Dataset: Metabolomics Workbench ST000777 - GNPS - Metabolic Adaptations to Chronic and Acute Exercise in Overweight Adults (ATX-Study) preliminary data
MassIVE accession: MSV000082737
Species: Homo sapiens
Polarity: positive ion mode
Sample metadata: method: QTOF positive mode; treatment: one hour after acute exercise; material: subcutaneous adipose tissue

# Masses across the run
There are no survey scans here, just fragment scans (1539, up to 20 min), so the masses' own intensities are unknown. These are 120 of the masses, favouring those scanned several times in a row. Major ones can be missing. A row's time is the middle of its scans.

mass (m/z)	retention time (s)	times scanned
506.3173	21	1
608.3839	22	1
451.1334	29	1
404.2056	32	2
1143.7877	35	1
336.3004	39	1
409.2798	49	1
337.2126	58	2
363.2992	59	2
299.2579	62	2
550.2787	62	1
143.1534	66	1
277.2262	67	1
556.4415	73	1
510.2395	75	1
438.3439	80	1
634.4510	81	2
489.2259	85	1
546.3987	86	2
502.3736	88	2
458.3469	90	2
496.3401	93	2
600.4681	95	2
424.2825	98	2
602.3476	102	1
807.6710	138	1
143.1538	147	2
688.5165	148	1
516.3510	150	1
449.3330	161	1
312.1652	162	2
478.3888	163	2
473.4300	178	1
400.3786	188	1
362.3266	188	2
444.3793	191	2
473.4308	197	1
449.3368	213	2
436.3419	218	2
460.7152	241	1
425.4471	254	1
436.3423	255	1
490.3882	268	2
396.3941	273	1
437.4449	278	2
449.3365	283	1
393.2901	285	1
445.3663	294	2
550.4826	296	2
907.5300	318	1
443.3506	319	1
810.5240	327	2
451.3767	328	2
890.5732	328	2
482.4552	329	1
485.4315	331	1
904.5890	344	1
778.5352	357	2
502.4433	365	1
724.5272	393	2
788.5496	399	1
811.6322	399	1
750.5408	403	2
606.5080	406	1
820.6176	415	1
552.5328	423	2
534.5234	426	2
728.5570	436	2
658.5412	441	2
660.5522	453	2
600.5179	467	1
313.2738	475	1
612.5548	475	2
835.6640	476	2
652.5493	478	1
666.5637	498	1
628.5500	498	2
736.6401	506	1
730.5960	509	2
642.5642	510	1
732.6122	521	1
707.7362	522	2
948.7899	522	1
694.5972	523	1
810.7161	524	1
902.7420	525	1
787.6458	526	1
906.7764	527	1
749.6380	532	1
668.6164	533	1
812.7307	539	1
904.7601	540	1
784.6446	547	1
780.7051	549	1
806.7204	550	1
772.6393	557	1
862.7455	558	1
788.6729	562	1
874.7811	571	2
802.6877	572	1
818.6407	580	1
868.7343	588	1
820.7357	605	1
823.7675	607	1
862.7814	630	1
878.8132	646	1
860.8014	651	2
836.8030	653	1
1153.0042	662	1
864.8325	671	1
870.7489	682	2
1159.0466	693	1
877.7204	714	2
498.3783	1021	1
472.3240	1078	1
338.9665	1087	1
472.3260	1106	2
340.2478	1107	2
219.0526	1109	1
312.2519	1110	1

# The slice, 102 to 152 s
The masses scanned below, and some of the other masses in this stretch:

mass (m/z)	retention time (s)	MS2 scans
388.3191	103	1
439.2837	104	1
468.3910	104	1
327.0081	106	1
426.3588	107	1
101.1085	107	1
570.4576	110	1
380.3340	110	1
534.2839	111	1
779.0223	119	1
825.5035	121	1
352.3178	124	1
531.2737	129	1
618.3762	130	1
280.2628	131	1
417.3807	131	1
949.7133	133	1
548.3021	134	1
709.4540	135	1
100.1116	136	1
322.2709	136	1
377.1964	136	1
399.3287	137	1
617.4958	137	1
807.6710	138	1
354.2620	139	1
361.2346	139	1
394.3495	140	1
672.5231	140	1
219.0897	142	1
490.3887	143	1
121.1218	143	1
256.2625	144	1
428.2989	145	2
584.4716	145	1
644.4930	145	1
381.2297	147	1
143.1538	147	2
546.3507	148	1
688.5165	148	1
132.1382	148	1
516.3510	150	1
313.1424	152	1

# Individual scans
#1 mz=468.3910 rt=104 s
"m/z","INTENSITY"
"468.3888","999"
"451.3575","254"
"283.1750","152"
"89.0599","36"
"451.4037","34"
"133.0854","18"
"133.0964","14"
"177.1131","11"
The ion is C24H54NO7+.

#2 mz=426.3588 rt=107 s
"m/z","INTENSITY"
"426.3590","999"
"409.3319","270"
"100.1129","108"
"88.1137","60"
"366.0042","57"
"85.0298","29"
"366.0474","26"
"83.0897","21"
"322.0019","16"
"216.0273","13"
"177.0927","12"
Low-mass fragments fit 100.1129 C6H14N+.

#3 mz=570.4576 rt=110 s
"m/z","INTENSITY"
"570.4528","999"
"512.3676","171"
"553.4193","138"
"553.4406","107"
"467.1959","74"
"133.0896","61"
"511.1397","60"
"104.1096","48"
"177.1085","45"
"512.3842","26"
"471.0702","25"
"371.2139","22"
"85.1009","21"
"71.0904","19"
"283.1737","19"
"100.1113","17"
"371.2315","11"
Low-mass fragments fit 100.1113 C6H14N+, 85.1009 C6H13+.

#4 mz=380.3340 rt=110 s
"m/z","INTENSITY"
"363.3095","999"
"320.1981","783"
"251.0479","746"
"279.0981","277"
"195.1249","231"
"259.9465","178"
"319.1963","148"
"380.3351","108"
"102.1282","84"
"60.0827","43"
Best ion formula, uncertain: C20H46NO5+. This scan alone may not settle the call.

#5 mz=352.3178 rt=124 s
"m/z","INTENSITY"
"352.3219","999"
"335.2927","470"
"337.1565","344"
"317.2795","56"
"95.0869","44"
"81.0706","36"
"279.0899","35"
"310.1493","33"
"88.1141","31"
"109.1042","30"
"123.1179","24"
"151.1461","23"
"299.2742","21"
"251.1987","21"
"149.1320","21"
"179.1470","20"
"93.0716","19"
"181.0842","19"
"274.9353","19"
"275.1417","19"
Best ion formula, uncertain: C22H42NO2+. This scan alone may not settle the call.

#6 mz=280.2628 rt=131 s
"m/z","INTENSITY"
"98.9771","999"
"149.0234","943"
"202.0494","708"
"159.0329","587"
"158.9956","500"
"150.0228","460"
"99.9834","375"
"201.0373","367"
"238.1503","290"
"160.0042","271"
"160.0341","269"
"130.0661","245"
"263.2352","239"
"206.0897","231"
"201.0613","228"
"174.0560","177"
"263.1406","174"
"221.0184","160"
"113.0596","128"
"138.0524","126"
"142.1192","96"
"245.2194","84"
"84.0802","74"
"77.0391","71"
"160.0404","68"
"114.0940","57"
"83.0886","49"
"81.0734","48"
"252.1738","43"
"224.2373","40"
Low-mass fragments fit 84.0802 C5H10N+, 77.0391 C6H5+.

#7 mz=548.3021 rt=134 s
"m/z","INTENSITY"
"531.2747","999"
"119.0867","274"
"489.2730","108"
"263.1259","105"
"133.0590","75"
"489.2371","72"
Unassigned.

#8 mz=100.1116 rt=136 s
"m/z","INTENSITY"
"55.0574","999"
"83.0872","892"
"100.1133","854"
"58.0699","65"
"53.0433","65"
The ion is C6H14N+. This scan alone may not settle the call.

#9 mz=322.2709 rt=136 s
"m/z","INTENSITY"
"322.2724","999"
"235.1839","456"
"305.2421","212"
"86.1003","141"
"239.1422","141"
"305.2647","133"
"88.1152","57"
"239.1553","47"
Best ion formula, uncertain: C18H37NNaO2+. Another ion of the same compound would help confirm this.

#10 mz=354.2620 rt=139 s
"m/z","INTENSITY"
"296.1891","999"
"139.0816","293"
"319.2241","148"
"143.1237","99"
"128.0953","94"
Best ion formula, uncertain: C20H36NO4+. This scan alone may not settle the call.

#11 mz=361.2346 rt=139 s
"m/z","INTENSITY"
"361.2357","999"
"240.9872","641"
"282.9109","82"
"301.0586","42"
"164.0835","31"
Best ion formula, uncertain: C20H34NaO4+. Another ion of the same compound would help confirm this.

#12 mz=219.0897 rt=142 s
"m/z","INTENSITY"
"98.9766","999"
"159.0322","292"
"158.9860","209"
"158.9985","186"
Likely metal adduct ion. Confidence 0.71.

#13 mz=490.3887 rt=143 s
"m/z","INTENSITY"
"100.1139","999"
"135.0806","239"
Best ion formula, uncertain: C30H52NO4+. This scan alone may not settle the call.

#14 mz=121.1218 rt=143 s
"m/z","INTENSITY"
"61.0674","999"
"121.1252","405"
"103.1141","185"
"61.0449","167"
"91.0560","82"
Best ion formula, uncertain: C6H17O2+. Much of the strong signal is not assigned to this ion.

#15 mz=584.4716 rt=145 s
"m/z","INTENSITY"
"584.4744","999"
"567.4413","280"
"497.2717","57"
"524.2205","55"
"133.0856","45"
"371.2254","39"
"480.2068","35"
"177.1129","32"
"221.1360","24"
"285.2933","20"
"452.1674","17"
C30H66NO9+; most likely C30H62O9 as [M+NH4]+. No structure assigned.

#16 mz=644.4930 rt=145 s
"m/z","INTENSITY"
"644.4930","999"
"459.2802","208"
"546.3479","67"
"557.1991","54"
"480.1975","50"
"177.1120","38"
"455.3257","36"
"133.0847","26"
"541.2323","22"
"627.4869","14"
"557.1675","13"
Best ion formula, uncertain: C32H70NO11+. This scan alone may not settle the call.

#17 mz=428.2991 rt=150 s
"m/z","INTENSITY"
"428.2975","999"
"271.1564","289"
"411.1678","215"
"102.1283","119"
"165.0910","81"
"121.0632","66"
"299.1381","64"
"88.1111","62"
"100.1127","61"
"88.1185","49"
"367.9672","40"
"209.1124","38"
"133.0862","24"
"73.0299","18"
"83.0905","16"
Low-mass fragments fit 133.0862 C6H13O3+, 102.1283 C6H16N+, 100.1127 C6H14N+.

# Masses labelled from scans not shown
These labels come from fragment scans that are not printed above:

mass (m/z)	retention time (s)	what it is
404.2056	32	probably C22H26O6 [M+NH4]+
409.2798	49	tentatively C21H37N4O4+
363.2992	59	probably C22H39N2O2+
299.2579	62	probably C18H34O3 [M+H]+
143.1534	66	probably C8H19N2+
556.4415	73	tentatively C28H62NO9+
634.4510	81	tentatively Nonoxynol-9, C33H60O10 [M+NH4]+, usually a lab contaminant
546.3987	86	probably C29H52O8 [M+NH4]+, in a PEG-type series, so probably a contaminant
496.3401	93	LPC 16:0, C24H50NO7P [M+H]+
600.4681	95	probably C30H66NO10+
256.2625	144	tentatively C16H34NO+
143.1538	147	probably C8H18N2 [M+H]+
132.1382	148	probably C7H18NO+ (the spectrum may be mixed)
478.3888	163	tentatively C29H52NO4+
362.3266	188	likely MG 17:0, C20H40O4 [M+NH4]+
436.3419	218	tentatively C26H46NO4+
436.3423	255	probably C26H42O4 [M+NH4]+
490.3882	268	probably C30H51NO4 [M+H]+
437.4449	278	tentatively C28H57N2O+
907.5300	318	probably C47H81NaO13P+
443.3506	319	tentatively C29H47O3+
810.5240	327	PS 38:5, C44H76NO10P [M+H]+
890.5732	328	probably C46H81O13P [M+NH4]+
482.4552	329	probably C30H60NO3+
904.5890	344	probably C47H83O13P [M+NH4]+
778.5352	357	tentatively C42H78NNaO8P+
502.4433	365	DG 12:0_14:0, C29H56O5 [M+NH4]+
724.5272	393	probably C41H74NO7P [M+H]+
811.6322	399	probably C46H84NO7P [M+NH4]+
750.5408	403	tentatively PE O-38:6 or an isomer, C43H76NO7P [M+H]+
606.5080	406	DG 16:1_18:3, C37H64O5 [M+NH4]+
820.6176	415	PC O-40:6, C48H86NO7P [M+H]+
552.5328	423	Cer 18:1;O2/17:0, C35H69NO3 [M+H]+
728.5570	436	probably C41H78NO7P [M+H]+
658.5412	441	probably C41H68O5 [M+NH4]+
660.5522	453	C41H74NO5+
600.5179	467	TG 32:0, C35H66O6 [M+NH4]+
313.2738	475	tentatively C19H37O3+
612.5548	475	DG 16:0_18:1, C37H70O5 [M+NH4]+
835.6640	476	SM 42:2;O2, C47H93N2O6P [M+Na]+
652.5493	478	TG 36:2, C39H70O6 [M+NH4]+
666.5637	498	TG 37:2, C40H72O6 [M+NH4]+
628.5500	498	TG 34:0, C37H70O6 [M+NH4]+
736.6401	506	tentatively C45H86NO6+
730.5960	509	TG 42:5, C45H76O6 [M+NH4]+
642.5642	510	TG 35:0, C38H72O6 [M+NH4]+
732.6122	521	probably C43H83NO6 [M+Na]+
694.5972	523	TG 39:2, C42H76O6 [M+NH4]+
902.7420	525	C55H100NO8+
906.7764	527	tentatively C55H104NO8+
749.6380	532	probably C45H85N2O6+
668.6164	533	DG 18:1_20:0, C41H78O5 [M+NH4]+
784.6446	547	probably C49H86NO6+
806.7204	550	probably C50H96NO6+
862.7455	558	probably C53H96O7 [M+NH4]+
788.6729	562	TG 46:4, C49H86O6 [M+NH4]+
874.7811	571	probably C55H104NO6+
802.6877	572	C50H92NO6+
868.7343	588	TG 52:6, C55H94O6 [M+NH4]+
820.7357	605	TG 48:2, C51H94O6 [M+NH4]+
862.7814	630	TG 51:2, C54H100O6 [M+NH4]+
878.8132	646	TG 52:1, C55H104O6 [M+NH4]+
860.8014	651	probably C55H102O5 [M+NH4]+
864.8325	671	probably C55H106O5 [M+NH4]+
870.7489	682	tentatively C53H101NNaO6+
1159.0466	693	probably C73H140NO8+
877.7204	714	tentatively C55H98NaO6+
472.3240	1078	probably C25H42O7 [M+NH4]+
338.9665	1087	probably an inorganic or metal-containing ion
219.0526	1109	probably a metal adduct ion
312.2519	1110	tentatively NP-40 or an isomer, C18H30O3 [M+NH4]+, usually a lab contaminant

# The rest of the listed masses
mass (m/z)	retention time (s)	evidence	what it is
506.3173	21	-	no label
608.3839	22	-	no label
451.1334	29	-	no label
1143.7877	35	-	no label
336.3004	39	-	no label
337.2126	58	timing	probably [M+K]+ of the molecule that gives 299.2579 (C18H34O3)
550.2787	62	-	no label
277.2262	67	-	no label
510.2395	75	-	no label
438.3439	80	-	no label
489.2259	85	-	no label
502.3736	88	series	probably a PEG-type polymer or detergent, one of a series 44.026 Da apart in neutral mass
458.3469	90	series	probably a PEG-type polymer or detergent, one of a series 44.026 Da apart in neutral mass
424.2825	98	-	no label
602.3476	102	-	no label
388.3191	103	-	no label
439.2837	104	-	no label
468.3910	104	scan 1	probably C24H54NO7+
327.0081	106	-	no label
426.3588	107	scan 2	no label
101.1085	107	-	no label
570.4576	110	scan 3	no label
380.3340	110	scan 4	tentatively C20H46NO5+
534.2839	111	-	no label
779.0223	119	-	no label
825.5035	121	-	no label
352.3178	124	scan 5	tentatively C22H42NO2+
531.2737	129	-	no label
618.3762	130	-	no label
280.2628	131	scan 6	no label
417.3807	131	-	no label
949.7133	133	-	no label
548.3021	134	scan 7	no label
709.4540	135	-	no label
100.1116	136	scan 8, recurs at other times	probably C6H14N+ (perhaps background, or a peak's tail)
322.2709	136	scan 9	tentatively C18H37NNaO2+
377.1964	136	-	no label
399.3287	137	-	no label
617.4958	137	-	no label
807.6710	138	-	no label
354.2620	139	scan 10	tentatively C20H36NO4+
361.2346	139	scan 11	tentatively C20H34NaO4+
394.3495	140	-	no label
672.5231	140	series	probably a PEG-type polymer or detergent, one of a series 44.026 Da apart in neutral mass
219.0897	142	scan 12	probably a metal adduct ion
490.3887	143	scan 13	tentatively C30H52NO4+
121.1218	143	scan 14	tentatively C6H17O2+ (the spectrum may be mixed)
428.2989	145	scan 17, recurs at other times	no label (perhaps background, or a peak's tail)
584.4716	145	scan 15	probably C30H62O9 [M+NH4]+, in a PEG-type series, so probably a contaminant
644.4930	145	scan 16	tentatively C32H70NO11+
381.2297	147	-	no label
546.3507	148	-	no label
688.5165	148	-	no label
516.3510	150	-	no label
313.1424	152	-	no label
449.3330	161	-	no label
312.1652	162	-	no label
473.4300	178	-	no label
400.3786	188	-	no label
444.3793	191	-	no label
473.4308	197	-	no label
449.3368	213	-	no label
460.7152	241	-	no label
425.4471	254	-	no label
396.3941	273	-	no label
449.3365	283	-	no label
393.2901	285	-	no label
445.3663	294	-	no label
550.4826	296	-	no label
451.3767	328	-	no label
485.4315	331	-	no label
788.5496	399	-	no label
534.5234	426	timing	probably [M+H-H2O]+ of the molecule that gives 552.5328 (Cer 18:1;O2/17:0)
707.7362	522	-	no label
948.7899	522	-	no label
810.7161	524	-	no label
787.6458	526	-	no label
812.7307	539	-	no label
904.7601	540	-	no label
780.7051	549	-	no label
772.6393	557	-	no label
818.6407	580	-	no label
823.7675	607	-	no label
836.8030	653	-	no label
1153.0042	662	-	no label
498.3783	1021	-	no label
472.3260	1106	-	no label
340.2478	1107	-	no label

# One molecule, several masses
- At 62 s, 2 masses probably come from one molecule, C18H34O3: 299.2579 [M+H]+ and 337.2126 [M+K]+.
- At 423 s, 2 masses probably come from one molecule, Cer 18:1;O2/17:0 (C35H69NO3): 552.5328 [M+H]+ and 534.5234 [M+H-H2O]+.